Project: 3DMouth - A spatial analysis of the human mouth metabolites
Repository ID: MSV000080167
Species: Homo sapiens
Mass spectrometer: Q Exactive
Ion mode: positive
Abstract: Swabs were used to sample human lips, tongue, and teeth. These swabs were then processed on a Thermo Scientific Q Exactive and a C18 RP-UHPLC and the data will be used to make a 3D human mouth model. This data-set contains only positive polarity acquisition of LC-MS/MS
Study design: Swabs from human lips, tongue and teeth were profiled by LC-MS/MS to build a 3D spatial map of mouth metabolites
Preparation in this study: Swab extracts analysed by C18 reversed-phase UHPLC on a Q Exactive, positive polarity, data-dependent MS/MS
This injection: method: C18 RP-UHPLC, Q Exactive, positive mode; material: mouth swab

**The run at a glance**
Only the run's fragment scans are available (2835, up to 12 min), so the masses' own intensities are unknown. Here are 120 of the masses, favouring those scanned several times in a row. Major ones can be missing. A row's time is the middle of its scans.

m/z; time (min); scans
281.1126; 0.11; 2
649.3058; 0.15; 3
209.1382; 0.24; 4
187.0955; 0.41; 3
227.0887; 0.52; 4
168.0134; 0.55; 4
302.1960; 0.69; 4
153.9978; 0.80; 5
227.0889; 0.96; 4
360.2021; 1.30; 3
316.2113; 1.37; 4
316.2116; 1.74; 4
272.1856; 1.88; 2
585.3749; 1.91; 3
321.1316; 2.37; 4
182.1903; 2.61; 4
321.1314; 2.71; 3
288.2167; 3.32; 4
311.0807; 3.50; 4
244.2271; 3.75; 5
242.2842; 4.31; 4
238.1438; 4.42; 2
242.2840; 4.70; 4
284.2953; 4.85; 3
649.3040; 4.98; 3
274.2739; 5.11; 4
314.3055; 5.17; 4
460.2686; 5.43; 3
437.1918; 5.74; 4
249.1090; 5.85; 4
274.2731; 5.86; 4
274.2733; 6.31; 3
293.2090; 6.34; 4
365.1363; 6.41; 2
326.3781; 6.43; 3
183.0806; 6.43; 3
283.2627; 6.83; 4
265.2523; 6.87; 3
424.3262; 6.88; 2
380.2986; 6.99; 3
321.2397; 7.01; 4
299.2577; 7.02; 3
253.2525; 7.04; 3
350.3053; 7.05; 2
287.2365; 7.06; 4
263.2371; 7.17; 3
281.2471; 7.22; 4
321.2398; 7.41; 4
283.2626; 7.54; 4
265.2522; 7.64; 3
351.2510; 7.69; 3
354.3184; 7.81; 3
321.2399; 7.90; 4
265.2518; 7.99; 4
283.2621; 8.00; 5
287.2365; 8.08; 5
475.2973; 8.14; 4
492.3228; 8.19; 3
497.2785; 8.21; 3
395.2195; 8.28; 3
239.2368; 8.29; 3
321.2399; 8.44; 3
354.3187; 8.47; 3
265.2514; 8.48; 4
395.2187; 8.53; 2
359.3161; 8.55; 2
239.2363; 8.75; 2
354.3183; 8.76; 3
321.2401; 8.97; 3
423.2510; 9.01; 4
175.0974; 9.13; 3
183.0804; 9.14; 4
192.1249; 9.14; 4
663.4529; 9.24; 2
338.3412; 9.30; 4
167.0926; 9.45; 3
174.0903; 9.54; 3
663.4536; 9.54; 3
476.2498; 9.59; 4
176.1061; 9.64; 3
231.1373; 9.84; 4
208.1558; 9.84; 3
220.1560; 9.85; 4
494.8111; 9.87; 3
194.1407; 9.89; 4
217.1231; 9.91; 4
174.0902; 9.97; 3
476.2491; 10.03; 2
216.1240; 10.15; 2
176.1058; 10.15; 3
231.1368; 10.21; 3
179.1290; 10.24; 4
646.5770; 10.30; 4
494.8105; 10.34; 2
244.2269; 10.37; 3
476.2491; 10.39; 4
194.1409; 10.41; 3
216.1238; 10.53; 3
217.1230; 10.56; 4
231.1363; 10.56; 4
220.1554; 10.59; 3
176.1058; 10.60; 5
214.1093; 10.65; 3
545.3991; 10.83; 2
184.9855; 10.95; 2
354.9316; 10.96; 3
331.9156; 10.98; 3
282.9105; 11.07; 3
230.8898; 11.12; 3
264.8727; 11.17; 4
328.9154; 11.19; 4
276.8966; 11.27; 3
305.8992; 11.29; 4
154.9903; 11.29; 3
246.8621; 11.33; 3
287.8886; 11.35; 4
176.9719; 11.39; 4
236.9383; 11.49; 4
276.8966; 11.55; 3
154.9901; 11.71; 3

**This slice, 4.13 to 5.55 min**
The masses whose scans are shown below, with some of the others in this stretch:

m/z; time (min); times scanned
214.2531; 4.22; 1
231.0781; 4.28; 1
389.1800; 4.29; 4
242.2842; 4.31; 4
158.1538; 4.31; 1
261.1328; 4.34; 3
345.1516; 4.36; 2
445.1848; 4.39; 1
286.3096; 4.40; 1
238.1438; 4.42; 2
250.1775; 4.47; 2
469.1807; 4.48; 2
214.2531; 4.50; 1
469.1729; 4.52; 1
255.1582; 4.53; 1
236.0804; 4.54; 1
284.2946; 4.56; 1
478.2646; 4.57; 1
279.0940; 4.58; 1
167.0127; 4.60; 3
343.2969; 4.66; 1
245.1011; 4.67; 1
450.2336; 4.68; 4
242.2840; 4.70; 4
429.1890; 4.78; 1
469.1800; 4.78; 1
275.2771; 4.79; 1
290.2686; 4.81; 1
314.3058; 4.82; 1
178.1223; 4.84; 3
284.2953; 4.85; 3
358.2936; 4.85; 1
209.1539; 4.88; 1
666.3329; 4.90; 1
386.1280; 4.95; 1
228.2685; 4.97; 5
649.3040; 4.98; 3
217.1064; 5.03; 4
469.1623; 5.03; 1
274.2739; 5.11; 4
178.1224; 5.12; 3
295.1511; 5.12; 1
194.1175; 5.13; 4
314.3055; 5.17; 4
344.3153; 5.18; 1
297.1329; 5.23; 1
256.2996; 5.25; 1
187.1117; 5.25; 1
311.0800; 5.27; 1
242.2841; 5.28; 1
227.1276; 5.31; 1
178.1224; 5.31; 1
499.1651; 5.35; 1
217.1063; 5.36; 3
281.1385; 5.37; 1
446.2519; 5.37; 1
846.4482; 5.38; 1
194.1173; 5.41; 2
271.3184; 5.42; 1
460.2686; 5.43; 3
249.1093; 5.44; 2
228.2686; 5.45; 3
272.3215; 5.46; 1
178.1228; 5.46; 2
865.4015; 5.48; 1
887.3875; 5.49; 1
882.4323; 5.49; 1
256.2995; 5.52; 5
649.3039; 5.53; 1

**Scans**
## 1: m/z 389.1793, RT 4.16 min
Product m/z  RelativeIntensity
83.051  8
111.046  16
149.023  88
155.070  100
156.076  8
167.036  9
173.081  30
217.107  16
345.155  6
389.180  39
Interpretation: [M+H]+ of C18H28O9; best candidate, uncertain: 1,4,7,14,17-pentaoxacyclotricosane-8,13,18,23-tetrone, O=C1CCCCC(=O)OCCOC(=O)CCCCC(=O)OCCOCCO1. (p = 0.65).
Possible structures for C18H28O9 [M+H]+ (probability): 1,4,7,14,17-pentaoxacyclotricosane-8,13,18,23-tetrone, O=C1CCCCC(=O)OCCOC(=O)CCCCC(=O)OCCOCCO1: 0.65; not listed: 0.35

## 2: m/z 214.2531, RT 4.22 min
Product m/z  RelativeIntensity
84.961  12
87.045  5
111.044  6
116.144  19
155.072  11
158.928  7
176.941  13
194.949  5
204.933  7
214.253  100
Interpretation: Ion formula probably C14H32N+. A better scan would help confirm this.

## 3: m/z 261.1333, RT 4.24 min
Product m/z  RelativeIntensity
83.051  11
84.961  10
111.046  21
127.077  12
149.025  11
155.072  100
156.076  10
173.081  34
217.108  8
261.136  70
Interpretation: Probably not a sample metabolite as such: magnesium adduct ion, MgC12H19N3O2+. (p = 0.65)

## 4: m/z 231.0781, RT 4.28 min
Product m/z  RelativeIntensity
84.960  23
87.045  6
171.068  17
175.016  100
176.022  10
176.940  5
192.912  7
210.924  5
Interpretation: Ion formula probably C12H16KO2+. This ion alone may not settle the call. (p = 0.67)

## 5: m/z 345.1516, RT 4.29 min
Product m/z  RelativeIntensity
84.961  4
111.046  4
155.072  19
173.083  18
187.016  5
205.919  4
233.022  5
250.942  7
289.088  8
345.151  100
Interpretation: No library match. Candidate ion formulas, none certain: C14H26NaO8+ 0.11. Mass differences fit C4H8 to 289.088. By mass alone: 111.046 C6H7O2+.

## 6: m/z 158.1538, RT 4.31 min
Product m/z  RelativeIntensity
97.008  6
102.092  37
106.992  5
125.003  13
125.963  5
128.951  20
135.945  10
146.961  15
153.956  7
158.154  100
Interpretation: Ion formula probably C9H20NO+.

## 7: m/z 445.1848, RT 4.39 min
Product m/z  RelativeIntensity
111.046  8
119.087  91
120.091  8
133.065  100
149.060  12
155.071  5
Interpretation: Ion C24H29O8+, likely [M+H]+ of C24H28O8; structure open. (p = 0.74)

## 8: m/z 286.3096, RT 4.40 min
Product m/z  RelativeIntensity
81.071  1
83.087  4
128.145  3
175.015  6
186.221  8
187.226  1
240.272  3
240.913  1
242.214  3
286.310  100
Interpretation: Ion formula probably C18H40NO+. (p = 0.70)

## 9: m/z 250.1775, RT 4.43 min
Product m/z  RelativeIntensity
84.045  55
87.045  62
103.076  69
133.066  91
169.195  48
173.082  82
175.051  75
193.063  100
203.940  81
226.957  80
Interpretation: Ion formula probably C15H24NO2+.

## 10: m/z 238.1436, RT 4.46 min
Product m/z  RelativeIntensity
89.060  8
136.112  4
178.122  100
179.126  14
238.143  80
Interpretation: Ion C13H20NO3+, likely [M+H]+ of C13H19NO3; structure open. (p = 0.77)

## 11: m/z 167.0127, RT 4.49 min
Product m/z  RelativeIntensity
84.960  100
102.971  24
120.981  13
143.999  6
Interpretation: Likely inorganic or metal-containing ion. (p = 0.80)

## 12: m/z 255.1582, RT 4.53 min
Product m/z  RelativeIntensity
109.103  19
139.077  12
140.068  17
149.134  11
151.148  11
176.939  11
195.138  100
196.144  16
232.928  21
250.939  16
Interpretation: Ion formula probably C14H23O4+. (p = 0.71)

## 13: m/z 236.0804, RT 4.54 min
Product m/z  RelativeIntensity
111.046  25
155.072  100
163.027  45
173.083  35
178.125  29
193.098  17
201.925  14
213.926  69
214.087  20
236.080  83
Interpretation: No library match. No confident formula. By mass alone: 111.046 C6H7O2+.

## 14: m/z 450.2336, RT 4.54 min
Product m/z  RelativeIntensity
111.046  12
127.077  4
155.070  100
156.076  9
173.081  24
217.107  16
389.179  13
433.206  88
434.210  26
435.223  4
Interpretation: [M+NH4]+ of C20H32O10, probably 1,4,7,14,17,20-hexaoxacyclohexacosane-8,13,21,26-tetrone, O=C1CCCCC(=O)OCCOCCOC(=O)CCCCC(=O)OCCOCCO1. (p = 0.74). Class: Carboxylic acids and derivatives.
Possible structures for C20H32O10 [M+NH4]+ (probability): 1,4,7,14,17,20-hexaoxacyclohexacosane-8,13,21,26-tetrone, O=C1CCCCC(=O)OCCOCCOC(=O)CCCCC(=O)OCCOCCO1: 0.74; not listed: 0.26

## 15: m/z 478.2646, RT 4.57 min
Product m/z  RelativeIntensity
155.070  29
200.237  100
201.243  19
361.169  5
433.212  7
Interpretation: The ion is C22H40NO10+. A better scan would help confirm this. (p = 0.96)

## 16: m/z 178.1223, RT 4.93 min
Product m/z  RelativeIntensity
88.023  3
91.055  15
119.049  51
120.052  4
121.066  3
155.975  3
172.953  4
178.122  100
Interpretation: The ion is C11H16NO+. (p = 1.00)

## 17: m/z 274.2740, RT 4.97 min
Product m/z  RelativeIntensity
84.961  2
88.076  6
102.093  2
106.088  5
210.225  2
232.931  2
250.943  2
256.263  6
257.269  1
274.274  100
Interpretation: Ion C16H36NO2+, likely [M+H]+ of C16H35NO2; structure open. (p = 0.93).
Possible structures (probability): Lauryldiethanolamine, CCCCCCCCCCCCN(CCO)CCO as [M+H]+: 0.39; Palmitic acid, CCCCCCCCCCCCCCCC(=O)O as [M+NH4]+: 0.20; not listed: 0.41

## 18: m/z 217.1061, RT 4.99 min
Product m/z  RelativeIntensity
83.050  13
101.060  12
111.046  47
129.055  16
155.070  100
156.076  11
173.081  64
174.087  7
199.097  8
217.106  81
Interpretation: The ion is C10H17O5+. (p = 0.99)

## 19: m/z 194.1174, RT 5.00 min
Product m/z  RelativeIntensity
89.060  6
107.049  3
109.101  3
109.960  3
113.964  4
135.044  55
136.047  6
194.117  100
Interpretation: The ion is C11H16NO2+. (p = 0.99)

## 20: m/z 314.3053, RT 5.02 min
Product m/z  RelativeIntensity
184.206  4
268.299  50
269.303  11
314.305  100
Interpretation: Ion C19H40NO2+, likely [M+H]+ of C19H39NO2; structure open. (p = 0.99) Class: Carboxylic acids and derivatives.

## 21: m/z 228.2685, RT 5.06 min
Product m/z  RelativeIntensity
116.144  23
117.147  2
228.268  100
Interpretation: The ion is C15H34N+. (p = 0.98)

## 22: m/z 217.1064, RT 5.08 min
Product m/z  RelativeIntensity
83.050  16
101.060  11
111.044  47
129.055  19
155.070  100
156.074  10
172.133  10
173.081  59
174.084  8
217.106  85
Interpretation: The ion is C10H17O5+. (p = 0.99)

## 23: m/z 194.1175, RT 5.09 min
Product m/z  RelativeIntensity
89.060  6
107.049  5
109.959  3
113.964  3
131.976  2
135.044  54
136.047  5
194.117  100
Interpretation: The ion is C11H16NO2+. (p = 0.99)

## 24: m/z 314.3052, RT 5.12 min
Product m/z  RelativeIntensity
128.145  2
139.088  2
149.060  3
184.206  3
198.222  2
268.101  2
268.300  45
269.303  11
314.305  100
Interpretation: Ion C19H40NO2+, likely [M+H]+ of C19H39NO2; structure open. (p = 0.98) Class: Carboxylic acids and derivatives.

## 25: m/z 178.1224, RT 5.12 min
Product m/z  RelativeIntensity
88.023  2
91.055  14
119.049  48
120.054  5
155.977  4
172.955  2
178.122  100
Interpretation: The ion is C11H16NO+. (p = 1.00)

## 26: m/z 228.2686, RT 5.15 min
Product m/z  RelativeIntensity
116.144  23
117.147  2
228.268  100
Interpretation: The ion is C15H34N+. (p = 1.00) Class: Organonitrogen compounds.

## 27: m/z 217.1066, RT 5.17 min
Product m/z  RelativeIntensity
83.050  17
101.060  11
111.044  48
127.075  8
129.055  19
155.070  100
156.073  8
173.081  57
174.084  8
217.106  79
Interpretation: The ion is C10H17O5+. (p = 0.99)

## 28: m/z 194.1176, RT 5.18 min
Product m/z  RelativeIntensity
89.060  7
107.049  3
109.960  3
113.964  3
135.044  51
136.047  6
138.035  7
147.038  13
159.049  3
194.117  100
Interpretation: The ion is C11H16NO2+. (p = 0.99)

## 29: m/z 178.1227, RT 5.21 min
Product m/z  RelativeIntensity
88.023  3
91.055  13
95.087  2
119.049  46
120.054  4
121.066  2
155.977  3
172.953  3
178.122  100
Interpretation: The ion is C11H16NO+. (p = 1.00)

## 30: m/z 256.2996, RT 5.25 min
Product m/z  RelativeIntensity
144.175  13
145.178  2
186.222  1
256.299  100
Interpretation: The ion is C17H38N+. (p = 1.00)

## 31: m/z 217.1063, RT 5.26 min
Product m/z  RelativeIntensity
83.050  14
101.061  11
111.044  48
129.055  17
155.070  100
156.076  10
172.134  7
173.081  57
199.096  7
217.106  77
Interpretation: The ion is C10H17O5+. (p = 0.99)

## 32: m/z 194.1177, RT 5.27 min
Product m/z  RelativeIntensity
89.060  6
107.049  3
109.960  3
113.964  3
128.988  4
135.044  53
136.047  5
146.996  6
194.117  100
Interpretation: The ion is C11H16NO2+. (p = 0.99)

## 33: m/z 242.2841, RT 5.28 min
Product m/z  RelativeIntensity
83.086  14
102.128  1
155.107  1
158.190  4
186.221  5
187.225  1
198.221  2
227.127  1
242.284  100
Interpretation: The ion is C16H36N+. (p = 1.00) Class: Organonitrogen compounds.

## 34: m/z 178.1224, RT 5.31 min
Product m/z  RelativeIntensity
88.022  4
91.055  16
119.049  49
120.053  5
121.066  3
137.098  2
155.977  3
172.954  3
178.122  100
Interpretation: The ion is C11H16NO+. (p = 1.00)

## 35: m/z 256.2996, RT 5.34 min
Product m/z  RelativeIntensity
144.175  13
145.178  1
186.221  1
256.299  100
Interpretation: The ion is C17H38N+. (p = 1.00) Class: Organonitrogen compounds.

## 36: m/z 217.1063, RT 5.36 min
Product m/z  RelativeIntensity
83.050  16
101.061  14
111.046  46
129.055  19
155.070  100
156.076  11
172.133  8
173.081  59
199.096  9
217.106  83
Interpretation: The ion is C10H17O5+. (p = 0.99)

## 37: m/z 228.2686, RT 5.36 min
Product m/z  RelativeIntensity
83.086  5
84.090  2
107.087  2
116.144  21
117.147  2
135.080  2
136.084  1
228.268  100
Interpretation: The ion is C15H34N+. (p = 0.98) Class: Organonitrogen compounds.

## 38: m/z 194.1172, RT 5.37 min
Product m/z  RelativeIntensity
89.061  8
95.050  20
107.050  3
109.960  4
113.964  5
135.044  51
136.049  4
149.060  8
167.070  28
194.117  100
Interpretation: The ion is C11H16NO2+. (p = 0.92)

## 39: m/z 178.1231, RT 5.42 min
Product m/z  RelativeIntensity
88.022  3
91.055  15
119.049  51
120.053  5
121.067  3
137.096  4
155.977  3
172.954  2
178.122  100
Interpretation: The ion is C11H16NO+. (p = 1.00)

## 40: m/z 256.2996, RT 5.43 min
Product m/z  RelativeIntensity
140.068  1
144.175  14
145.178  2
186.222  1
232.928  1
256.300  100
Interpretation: The ion is C17H38N+. (p = 1.00) Class: Organonitrogen compounds.

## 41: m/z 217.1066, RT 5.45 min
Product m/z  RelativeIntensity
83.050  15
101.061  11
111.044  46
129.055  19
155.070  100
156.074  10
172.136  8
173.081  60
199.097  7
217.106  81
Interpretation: The ion is C10H17O5+. (p = 0.99)

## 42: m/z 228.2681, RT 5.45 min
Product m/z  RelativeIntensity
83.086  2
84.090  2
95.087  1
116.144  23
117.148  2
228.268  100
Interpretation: The ion is C15H34N+. (p = 0.98) Class: Organonitrogen compounds.

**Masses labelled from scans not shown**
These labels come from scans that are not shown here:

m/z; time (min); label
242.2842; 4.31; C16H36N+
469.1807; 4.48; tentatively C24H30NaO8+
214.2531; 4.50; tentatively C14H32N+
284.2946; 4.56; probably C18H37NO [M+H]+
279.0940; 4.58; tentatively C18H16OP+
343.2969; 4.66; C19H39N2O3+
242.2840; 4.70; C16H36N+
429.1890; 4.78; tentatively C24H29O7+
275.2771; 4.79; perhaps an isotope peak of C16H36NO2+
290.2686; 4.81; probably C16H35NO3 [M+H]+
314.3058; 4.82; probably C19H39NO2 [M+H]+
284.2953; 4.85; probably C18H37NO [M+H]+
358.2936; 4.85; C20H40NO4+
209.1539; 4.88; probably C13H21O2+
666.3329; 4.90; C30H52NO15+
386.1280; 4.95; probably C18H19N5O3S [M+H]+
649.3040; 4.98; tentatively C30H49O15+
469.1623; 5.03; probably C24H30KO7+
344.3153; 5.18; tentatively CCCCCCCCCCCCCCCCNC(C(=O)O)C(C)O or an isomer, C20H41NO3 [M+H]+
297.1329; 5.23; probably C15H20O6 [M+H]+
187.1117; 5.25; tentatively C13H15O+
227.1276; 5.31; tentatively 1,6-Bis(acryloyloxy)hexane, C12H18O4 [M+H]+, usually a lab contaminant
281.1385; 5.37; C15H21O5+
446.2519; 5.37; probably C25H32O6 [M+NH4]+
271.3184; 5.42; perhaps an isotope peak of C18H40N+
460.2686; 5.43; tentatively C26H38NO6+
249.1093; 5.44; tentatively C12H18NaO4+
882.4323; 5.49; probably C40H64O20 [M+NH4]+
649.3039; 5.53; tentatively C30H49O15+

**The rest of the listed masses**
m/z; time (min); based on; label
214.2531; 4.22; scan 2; tentatively C14H32N+
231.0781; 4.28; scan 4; tentatively C12H16KO2+
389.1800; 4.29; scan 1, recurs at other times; tentatively 1,4,7,14,17-pentaoxacyclotricosane-8,13,18,23-tetrone, C18H28O9 [M+H]+, usually a lab contaminant (perhaps background, or a peak's tail)
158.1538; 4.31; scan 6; tentatively C9H20NO+
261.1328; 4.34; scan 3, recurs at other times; probably a magnesium adduct ion (perhaps background, or a peak's tail)
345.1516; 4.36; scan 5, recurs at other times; not assigned (perhaps background, or a peak's tail)
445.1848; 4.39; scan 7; probably C24H28O8 [M+H]+
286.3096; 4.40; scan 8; tentatively C18H40NO+
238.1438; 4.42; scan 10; probably C13H19NO3 [M+H]+
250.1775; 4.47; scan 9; tentatively C15H24NO2+
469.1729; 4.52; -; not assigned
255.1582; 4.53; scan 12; tentatively C14H23O4+
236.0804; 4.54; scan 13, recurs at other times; not assigned (perhaps background, or a peak's tail)
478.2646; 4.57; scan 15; probably C22H40NO10+
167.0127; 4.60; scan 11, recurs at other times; probably an inorganic or metal-containing ion (perhaps background, or a peak's tail)
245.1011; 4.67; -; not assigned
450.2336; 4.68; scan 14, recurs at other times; likely 1,4,7,14,17,20-hexaoxacyclohexacosane-8,13,21,26-tetrone, C20H32O10 [M+NH4]+, usually a lab contaminant (perhaps background, or a peak's tail)
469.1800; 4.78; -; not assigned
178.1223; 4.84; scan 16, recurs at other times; C11H16NO+ (perhaps background, or a peak's tail)
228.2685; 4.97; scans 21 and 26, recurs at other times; C15H34N+ (perhaps background, or a peak's tail)
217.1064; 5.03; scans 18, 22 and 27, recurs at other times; C10H17O5+ (perhaps background, or a peak's tail)
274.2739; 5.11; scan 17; probably C16H35NO2 [M+H]+
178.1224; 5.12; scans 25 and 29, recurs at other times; C11H16NO+ (perhaps background, or a peak's tail)
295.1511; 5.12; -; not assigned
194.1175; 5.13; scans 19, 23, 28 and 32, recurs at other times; C11H16NO2+ (perhaps background, or a peak's tail)
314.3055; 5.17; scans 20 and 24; probably C19H39NO2 [M+H]+
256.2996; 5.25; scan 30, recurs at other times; C17H38N+ (perhaps background, or a peak's tail)
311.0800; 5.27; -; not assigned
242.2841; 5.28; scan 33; C16H36N+
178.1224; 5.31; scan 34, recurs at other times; C11H16NO+ (perhaps background, or a peak's tail)
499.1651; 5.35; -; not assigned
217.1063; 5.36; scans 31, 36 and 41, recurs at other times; C10H17O5+ (perhaps background, or a peak's tail)
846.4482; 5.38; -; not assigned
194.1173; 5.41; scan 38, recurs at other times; C11H16NO2+ (perhaps background, or a peak's tail)
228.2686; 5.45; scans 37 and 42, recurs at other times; C15H34N+ (perhaps background, or a peak's tail)
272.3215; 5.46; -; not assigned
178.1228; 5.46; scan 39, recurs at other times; C11H16NO+ (perhaps background, or a peak's tail)
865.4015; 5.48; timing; probably [M+H]+ of the molecule that gives 882.4323 (C40H64O20)
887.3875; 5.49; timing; probably [M+Na]+ of the molecule that gives 882.4323 (C40H64O20)
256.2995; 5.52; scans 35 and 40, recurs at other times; C17H38N+ (perhaps background, or a peak's tail)

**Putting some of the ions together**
- At 5.49 min, 3 masses probably come from one molecule, C40H64O20: 882.4323 [M+NH4]+, 865.4015 [M+H]+ and 887.3875 [M+Na]+.